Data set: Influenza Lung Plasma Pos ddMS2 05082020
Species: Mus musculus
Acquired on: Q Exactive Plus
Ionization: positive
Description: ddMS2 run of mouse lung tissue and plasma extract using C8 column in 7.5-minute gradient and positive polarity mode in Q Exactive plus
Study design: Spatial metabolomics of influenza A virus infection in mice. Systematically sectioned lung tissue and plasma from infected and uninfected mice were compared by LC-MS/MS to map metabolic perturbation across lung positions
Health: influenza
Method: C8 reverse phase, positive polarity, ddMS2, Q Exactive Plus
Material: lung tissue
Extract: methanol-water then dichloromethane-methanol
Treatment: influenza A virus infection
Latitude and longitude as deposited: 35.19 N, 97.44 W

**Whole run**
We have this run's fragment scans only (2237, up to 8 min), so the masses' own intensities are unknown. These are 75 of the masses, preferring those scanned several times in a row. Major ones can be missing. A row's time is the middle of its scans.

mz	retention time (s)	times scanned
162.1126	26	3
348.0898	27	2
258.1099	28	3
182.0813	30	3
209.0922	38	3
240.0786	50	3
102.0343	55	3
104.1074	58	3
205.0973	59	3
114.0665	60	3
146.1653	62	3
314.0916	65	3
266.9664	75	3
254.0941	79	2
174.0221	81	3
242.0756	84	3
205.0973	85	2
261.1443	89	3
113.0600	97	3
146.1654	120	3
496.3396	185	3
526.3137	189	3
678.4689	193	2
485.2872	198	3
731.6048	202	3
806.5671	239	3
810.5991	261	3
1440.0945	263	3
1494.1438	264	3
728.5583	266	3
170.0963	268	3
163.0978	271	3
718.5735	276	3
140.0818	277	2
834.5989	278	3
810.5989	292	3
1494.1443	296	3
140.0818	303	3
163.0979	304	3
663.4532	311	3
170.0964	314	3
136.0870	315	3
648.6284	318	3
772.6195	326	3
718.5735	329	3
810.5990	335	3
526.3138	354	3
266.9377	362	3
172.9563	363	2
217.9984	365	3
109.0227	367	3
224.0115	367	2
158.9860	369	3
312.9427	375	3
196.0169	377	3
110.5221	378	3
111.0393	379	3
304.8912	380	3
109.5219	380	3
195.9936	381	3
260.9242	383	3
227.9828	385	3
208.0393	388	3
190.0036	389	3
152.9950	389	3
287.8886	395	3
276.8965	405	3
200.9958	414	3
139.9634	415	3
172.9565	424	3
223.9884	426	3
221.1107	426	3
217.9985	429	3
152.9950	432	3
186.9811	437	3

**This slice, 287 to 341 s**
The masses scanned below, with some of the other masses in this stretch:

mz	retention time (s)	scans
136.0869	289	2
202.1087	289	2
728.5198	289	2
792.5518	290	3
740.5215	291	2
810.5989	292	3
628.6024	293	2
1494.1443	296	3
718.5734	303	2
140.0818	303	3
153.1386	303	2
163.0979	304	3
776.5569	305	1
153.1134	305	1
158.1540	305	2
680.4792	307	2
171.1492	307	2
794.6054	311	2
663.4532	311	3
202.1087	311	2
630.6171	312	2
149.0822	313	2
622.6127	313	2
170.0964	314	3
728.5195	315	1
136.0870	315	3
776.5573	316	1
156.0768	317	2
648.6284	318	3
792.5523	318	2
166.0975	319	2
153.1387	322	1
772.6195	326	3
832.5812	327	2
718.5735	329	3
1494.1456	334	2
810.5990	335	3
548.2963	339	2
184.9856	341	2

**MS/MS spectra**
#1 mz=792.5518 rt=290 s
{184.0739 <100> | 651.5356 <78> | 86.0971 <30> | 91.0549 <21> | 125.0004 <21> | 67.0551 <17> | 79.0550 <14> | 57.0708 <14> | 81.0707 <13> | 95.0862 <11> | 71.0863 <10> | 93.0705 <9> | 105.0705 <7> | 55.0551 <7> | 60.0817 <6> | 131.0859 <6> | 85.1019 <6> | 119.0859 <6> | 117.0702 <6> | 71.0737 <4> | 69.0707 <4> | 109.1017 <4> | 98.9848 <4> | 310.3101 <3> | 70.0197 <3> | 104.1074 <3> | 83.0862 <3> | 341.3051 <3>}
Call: Best ion formula, uncertain: C45H79NO8P+. Estimated probability 0.85. Likely class: Glycerophospholipids.
Peak assignments:
184.0739 = C5H15NO4P+
131.0859 = C10H11+
125.0004 = C2H6O4P+
119.0859 = C9H11+
117.0702 = C9H9+
109.1017 = C8H13+
105.0705 = C8H9+
95.0862 = C7H11+
93.0705 = C7H9+
91.0549 = C7H7+
86.0971 = C5H12N+
85.1019 = C6H13+
81.0707 = C6H9+
79.0550 = C6H7+
71.0863 = C5H11+
69.0707 = C5H9+
67.0551 = C5H7+
60.0817 = C3H10N+
57.0708 = C4H9+
55.0551 = C4H7+

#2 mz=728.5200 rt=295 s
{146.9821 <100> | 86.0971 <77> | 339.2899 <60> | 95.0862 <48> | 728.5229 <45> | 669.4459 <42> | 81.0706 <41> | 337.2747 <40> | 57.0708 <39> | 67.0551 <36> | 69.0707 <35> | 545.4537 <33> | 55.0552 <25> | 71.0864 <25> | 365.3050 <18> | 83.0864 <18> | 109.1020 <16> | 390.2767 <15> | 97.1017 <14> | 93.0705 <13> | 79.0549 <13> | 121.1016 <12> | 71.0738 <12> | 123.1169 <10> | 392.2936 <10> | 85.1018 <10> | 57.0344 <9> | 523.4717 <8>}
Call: Ion C38H76NNaO8P+, likely [M+Na]+ of C38H76NO8P; structure open. Estimated probability 0.78.
Peak assignments:
728.5229 = C38H76NNaO8P+ precursor
523.4717 = C31H64NaO4+
390.2767 = C18H42NNaO4P+
365.3050 = C21H42NaO3+
337.2747 = C21H37O3+
146.9821 = C2H5NaO4P+
123.1169 = C9H15+
121.1016 = C9H13+
109.1020 = C8H13+
97.1017 = C7H13+
95.0862 = C7H11+
93.0705 = C7H9+
86.0971 = C5H12N+
85.1018 = C6H13+
83.0864 = C6H11+
81.0706 = C6H9+
79.0549 = C6H7+
71.0864 = C5H11+
69.0707 = C5H9+
67.0551 = C5H7+
57.0708 = C4H9+
57.0344 = C3H5O+
55.0552 = C4H7+

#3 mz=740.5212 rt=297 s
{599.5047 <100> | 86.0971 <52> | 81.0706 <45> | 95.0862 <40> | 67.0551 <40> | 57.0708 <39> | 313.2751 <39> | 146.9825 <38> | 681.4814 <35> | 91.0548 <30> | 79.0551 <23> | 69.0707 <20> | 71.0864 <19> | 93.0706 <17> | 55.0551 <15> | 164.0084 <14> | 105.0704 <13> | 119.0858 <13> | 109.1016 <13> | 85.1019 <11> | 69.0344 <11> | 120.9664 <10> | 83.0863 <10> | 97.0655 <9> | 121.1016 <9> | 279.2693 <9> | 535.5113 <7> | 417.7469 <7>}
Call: Likely the lipid PE 36:4 (C41H74NO8P, [M+H]+). Estimated probability 0.84.
Peak assignments:
599.5047 = C39H67O4+ (C2H8NO4P lost)
535.5113 = C35H67O3+
313.2751 = C19H37O3+
279.2693 = C19H35O+
121.1016 = C9H13+
119.0858 = C9H11+
109.1016 = C8H13+
105.0704 = C8H9+
97.0655 = C6H9O+
95.0862 = C7H11+
93.0706 = C7H9+
91.0548 = C7H7+
86.0971 = C5H12N+
85.1019 = C6H13+
83.0863 = C6H11+
81.0706 = C6H9+
79.0551 = C6H7+
71.0864 = C5H11+
69.0707 = C5H9+
69.0344 = C4H5O+
67.0551 = C5H7+
57.0708 = C4H9+
55.0551 = C4H7+

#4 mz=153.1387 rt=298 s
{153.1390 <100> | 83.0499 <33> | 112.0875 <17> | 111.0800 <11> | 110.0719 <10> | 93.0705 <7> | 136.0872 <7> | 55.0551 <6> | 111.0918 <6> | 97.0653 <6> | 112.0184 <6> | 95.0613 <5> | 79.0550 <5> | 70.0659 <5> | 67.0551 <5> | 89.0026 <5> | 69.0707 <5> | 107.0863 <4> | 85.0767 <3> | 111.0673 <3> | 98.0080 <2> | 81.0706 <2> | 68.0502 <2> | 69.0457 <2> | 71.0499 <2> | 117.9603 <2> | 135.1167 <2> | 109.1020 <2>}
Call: Best ion formula, uncertain: C9H17N2+. A better scan would help confirm this.

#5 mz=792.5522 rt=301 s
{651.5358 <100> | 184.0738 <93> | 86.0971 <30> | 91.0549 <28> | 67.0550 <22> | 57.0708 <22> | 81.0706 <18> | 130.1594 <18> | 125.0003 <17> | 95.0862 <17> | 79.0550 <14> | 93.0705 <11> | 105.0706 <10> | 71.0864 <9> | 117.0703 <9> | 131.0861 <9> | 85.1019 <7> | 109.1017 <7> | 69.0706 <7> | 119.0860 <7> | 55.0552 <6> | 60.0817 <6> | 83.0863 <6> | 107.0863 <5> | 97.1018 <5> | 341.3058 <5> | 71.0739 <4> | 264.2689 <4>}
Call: Best ion formula, uncertain: C45H79NO8P+. Estimated probability 0.85. Likely class: Glycerophospholipids.
Peak assignments:
341.3058 = C21H41O3+
184.0738 = C5H15NO4P+
131.0861 = C10H11+
130.1594 = C8H20N+
125.0003 = C2H6O4P+
119.0860 = C9H11+
117.0703 = C9H9+
109.1017 = C8H13+
107.0863 = C8H11+
105.0706 = C8H9+
97.1018 = C7H13+
95.0862 = C7H11+
93.0705 = C7H9+
91.0549 = C7H7+
86.0971 = C5H12N+
85.1019 = C6H13+
83.0863 = C6H11+
81.0706 = C6H9+
79.0550 = C6H7+
71.0864 = C5H11+
69.0706 = C5H9+
67.0550 = C5H7+
60.0817 = C3H10N+
57.0708 = C4H9+
55.0552 = C4H7+

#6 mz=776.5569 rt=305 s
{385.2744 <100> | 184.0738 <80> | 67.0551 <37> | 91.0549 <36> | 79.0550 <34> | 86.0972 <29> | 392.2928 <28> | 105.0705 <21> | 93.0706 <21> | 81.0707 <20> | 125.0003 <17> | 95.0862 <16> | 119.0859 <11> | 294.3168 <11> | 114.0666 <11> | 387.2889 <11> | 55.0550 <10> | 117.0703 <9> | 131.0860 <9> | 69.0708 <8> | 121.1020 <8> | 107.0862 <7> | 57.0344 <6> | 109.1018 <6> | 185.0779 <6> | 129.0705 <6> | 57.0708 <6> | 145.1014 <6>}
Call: Best ion formula, uncertain: C45H79NO7P+. Estimated probability 0.85. Likely class: Glycerophospholipids.
Peak assignments:
392.2928 = C20H43NO4P+
294.3168 = C20H40N+
184.0738 = C5H15NO4P+
145.1014 = C11H13+
131.0860 = C10H11+
129.0705 = C10H9+
125.0003 = C2H6O4P+
121.1020 = C9H13+
119.0859 = C9H11+
117.0703 = C9H9+
109.1018 = C8H13+
107.0862 = C8H11+
105.0705 = C8H9+
95.0862 = C7H11+
93.0706 = C7H9+
91.0549 = C7H7+
86.0972 = C5H12N+
81.0707 = C6H9+
79.0550 = C6H7+
69.0708 = C5H9+
67.0551 = C5H7+
57.0708 = C4H9+
57.0344 = C3H5O+
55.0550 = C4H7+

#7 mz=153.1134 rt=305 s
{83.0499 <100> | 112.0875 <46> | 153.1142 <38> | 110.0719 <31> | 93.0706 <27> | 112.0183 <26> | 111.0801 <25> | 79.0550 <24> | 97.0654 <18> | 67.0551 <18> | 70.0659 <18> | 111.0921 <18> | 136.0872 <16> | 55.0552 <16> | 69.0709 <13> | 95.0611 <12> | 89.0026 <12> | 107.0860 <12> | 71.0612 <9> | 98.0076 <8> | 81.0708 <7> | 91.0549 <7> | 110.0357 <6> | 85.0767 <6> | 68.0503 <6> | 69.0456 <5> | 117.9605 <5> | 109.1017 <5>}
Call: The ion is C7H13N4+. Estimated probability 0.94.
Peak assignments:
153.1142 = C7H13N4+ precursor
136.0872 = C7H10N3+ (NH3 lost)
112.0875 = C5H10N3+ (C2H3N lost)
111.0921 = C6H11N2+ (CH2N2 lost)
110.0719 = C5H8N3+ (C2H5N lost)
95.0611 = C5H7N2+ (C2H6N2 lost)
85.0767 = C4H9N2+ (C3H4N2 lost)
71.0612 = C3H7N2+ (C4H6N2 lost)
70.0659 = C4H8N+ (C3H5N3 lost)
69.0709 = C5H9+ (C2H4N4 lost)
69.0456 = C3H5N2+ (C4H8N2 lost)
68.0503 = C4H6N+ (C3H7N3 lost)
67.0551 = C5H7+ (C2H6N4 lost)
55.0552 = C4H7+ (C3H6N4 lost)

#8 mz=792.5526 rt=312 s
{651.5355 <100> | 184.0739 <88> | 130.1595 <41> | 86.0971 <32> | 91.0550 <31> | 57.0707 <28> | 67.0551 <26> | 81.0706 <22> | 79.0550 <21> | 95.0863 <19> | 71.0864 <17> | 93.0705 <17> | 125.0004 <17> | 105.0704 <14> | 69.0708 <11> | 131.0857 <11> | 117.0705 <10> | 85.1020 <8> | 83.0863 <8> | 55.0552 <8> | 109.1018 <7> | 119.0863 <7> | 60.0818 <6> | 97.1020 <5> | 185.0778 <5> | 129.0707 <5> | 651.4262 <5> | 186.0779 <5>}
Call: Best ion formula, uncertain: C45H79NO8P+. Estimated probability 0.85. Likely class: Glycerophospholipids.
Peak assignments:
184.0739 = C5H15NO4P+
131.0857 = C10H11+
130.1595 = C8H20N+
129.0707 = C10H9+
125.0004 = C2H6O4P+
119.0863 = C9H11+
117.0705 = C9H9+
109.1018 = C8H13+
105.0704 = C8H9+
97.1020 = C7H13+
95.0863 = C7H11+
93.0705 = C7H9+
91.0550 = C7H7+
86.0971 = C5H12N+
85.1020 = C6H13+
83.0863 = C6H11+
81.0706 = C6H9+
79.0550 = C6H7+
71.0864 = C5H11+
69.0708 = C5H9+
67.0551 = C5H7+
60.0818 = C3H10N+
57.0707 = C4H9+
55.0552 = C4H7+

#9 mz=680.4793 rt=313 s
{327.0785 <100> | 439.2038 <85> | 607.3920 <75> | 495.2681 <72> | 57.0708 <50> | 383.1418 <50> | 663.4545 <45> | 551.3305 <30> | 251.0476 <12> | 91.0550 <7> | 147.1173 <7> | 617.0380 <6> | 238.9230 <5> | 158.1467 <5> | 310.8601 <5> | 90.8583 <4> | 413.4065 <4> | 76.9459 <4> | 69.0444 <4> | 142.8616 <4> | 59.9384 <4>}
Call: Likely Tris(2,4-di-tert-butylphenyl)phosphate, CC(C)(C)c1ccc(OP(=O)(Oc2ccc(C(C)(C)C)cc2C(C)(C)C)Oc2ccc(C(C)(C)C)cc2C(C)(C)C)c(C(C)(C)C)c1 (C42H63O4P, [M+NH4]+). Estimated probability 0.70. Likely class: Organic phosphoric acids and derivatives.
Chance of each structure for C42H63O4P [M+NH4]+:
Tris(2,4-di-tert-butylphenyl)phosphate, CC(C)(C)c1ccc(OP(=O)(Oc2ccc(C(C)(C)C)cc2C(C)(C)C)Oc2ccc(C(C)(C)C)cc2C(C)(C)C)c(C(C)(C)C)c1 (0.70)
something else (0.30)
Peak assignments:
663.4545 = C42H64O4P+ (NH3 lost)
607.3920 = C38H56O4P+ (C4H11N lost)
551.3305 = C34H48O4P+ (C8H19N lost)
495.2681 = C30H40O4P+ (C12H27N lost)
439.2038 = C26H32O4P+
383.1418 = C22H24O4P+
327.0785 = C18H16O4P+
251.0476 = C12H12O4P+
147.1173 = C11H15+
91.0550 = C7H7+
57.0708 = C4H9+ from *C(C)(C)C

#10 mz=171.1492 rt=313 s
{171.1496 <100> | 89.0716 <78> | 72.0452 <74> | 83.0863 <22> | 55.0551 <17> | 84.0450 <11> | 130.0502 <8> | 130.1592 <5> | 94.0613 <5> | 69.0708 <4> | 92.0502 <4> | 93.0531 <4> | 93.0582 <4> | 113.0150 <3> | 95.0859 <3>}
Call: Tentatively 3-Cyclohexyl-1,1-dimethylurea, CN(C)C(=O)NC1CCCCC1 (C9H18N2O, [M+H]+). Estimated probability 0.54.
Chance of each structure for C9H18N2O [M+H]+:
3-Cyclohexyl-1,1-dimethylurea, CN(C)C(=O)NC1CCCCC1 (0.54)
something else (0.46)
Peak assignments:
171.1496 = C9H19N2O+ precursor
92.0502 = C6H6N+
89.0716 = C3H9N2O+ (C6H10 lost)
84.0450 = C4H6NO+ (C5H13N lost)
83.0863 = C6H11+ (C3H8N2O lost)
72.0452 = C3H6NO+ (C6H13N lost)
69.0708 = C5H9+ (C4H10N2O lost)
55.0551 = C4H7+ (C5H12N2O lost)

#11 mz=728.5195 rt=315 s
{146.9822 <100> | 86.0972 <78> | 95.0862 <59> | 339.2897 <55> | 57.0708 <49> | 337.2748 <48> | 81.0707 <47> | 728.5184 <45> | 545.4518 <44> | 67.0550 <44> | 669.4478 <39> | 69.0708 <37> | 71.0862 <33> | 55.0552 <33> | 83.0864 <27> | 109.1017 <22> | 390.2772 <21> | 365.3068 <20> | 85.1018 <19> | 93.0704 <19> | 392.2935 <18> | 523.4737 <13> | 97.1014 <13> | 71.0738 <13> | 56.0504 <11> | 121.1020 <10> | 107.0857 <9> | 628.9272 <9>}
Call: Ion C38H76NNaO8P+, likely [M+Na]+ of C38H76NO8P; structure open. Estimated probability 0.77. Likely class: Glycerophospholipids.
Peak assignments:
728.5184 = C38H76NNaO8P+ precursor
669.4478 = C35H67NaO8P+ (C3H9N lost)
365.3068 = C23H41O3+
337.2748 = C21H37O3+
146.9822 = C2H5NaO4P+
121.1020 = C9H13+
109.1017 = C8H13+
107.0857 = C8H11+
97.1014 = C7H13+
95.0862 = C7H11+
93.0704 = C7H9+
86.0972 = C5H12N+
85.1018 = C6H13+
83.0864 = C6H11+
81.0707 = C6H9+
71.0862 = C5H11+
69.0708 = C5H9+
67.0550 = C5H7+
57.0708 = C4H9+
56.0504 = C3H6N+
55.0552 = C4H7+

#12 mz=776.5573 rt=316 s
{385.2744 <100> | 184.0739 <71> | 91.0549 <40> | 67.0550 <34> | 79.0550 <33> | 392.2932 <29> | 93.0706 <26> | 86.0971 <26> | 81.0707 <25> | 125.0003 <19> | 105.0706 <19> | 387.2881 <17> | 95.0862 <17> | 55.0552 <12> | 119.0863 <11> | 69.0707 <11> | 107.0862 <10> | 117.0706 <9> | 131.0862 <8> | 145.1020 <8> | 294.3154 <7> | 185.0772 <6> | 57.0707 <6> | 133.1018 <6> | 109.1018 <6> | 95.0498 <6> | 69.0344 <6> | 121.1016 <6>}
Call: Best ion formula, uncertain: C45H79NO7P+. Estimated probability 0.85. Likely class: Glycerophospholipids.
Peak assignments:
392.2932 = C20H43NO4P+
184.0739 = C5H15NO4P+
145.1020 = C11H13+
133.1018 = C10H13+
131.0862 = C10H11+
125.0003 = C2H6O4P+
121.1016 = C9H13+
119.0863 = C9H11+
117.0706 = C9H9+
109.1018 = C8H13+
107.0862 = C8H11+
105.0706 = C8H9+
95.0862 = C7H11+
95.0498 = C6H7O+
93.0706 = C7H9+
91.0549 = C7H7+
86.0971 = C5H12N+
81.0707 = C6H9+
79.0550 = C6H7+
69.0707 = C5H9+
69.0344 = C4H5O+
67.0550 = C5H7+
57.0707 = C4H9+
55.0552 = C4H7+

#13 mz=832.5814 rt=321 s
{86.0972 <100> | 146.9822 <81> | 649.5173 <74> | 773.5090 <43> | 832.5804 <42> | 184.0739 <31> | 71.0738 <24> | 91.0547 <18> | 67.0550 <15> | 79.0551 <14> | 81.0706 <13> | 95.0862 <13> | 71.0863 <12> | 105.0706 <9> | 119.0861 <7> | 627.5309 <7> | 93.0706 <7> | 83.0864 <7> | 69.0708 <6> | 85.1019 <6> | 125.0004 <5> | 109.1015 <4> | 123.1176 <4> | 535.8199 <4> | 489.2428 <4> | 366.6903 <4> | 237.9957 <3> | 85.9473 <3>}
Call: Ion C46H84NNaO8P+, likely [M+Na]+ of C46H84NO8P; structure open. Estimated probability 0.83.
Peak assignments:
832.5804 = C46H84NNaO8P+ precursor
146.9822 = C2H5NaO4P+
119.0861 = C9H11+
109.1015 = C8H13+
105.0706 = C8H9+
95.0862 = C7H11+
93.0706 = C7H9+
91.0547 = C7H7+
86.0972 = C5H12N+
85.1019 = C6H13+
83.0864 = C6H11+
81.0706 = C6H9+
79.0551 = C6H7+
71.0863 = C5H11+
69.0708 = C5H9+
67.0550 = C5H7+

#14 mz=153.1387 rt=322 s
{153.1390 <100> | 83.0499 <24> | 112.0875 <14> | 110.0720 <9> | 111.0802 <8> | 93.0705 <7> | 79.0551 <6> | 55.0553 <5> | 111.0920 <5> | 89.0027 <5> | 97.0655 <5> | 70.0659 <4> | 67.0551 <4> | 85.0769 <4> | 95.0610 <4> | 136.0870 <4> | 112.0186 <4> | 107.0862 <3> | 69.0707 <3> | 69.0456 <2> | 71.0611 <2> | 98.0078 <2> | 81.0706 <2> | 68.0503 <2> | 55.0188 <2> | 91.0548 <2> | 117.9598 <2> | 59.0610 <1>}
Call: Best ion formula, uncertain: C9H17N2+. A better scan would help confirm this.

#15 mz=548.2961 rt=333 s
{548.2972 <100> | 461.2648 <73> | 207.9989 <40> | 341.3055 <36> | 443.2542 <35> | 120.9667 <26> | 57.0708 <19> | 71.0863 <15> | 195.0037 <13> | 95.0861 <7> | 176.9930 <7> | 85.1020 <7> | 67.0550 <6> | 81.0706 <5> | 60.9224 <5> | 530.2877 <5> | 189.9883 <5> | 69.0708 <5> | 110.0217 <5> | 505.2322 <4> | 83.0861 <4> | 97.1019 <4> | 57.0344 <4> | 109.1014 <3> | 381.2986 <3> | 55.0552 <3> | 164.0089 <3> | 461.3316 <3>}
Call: The ion is C24H48NNaO9P+. Estimated probability 0.98. Likely class: Glycerophospholipids.
Peak assignments:
548.2972 = C24H48NNaO9P+ precursor
530.2877 = C24H46NNaO8P+ (H2O lost)
443.2542 = C21H41NaO6P+ (C3H7NO3 lost)
381.2986 = C21H42NaO4+ (C3H6NO5P lost)
341.3055 = C21H41O3+
207.9989 = C3H8NNaO6P+
195.0037 = C3H9NaO6P+
189.9883 = C3H6NNaO5P+
176.9930 = C3H7NaO5P+
110.0217 = C3H5NNaO2+
109.1014 = C8H13+
97.1019 = C7H13+
95.0861 = C7H11+
85.1020 = C6H13+
83.0861 = C6H11+
81.0706 = C6H9+
71.0863 = C5H11+
69.0708 = C5H9+
67.0550 = C5H7+
57.0708 = C4H9+
57.0344 = C3H5O+
55.0552 = C4H7+

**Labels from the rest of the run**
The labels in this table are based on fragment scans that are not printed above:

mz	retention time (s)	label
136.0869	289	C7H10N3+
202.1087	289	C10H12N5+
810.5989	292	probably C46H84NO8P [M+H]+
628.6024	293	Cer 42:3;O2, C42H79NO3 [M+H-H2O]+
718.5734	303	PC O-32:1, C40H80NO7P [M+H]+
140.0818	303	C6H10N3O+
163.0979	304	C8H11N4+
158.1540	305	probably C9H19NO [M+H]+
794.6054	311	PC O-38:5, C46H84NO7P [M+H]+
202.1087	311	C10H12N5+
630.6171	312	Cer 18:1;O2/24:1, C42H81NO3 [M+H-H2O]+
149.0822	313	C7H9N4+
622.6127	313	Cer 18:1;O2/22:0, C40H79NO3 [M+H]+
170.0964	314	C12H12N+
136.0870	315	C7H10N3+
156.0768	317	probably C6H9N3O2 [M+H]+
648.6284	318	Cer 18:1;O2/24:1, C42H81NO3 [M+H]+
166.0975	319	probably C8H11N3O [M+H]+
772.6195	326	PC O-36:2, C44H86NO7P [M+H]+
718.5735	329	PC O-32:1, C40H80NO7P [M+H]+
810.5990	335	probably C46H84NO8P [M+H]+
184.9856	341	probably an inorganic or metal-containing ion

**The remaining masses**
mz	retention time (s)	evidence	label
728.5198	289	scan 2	probably C38H76NO8P [M+Na]+
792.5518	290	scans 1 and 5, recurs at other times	tentatively C45H79NO8P+ (perhaps background, or a peak's tail)
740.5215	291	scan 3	likely PE 36:4, C41H74NO8P [M+H]+
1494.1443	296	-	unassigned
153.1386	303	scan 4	tentatively C9H17N2+
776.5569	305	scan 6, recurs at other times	tentatively C45H79NO7P+ (perhaps background, or a peak's tail)
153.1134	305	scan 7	C7H13N4+
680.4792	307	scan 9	likely Tris(2,4-di-tert-butylphenyl)phosphate, C42H63O4P [M+NH4]+, usually a lab contaminant
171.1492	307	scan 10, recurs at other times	tentatively 3-Cyclohexyl-1,1-dimethylurea, C9H18N2O [M+H]+ (perhaps background, or a peak's tail)
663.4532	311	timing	probably [M+H]+ of the molecule that gives 680.4792 (likely Tris(2,4-di-tert-butylphenyl)phosphate), usually a lab contaminant
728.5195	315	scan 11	probably C38H76NO8P [M+Na]+
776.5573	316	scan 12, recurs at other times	tentatively C45H79NO7P+ (perhaps background, or a peak's tail)
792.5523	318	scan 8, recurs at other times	tentatively C45H79NO8P+ (perhaps background, or a peak's tail)
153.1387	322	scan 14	tentatively C9H17N2+
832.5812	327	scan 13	probably C46H84NO8P [M+Na]+
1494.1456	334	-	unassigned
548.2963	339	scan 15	C24H48NNaO9P+

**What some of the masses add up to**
- At 307 s, 2 masses probably come from one molecule, likely Tris(2,4-di-tert-butylphenyl)phosphate (C42H63O4P), usually a lab contaminant: 680.4792 [M+NH4]+ and 663.4532 [M+H]+.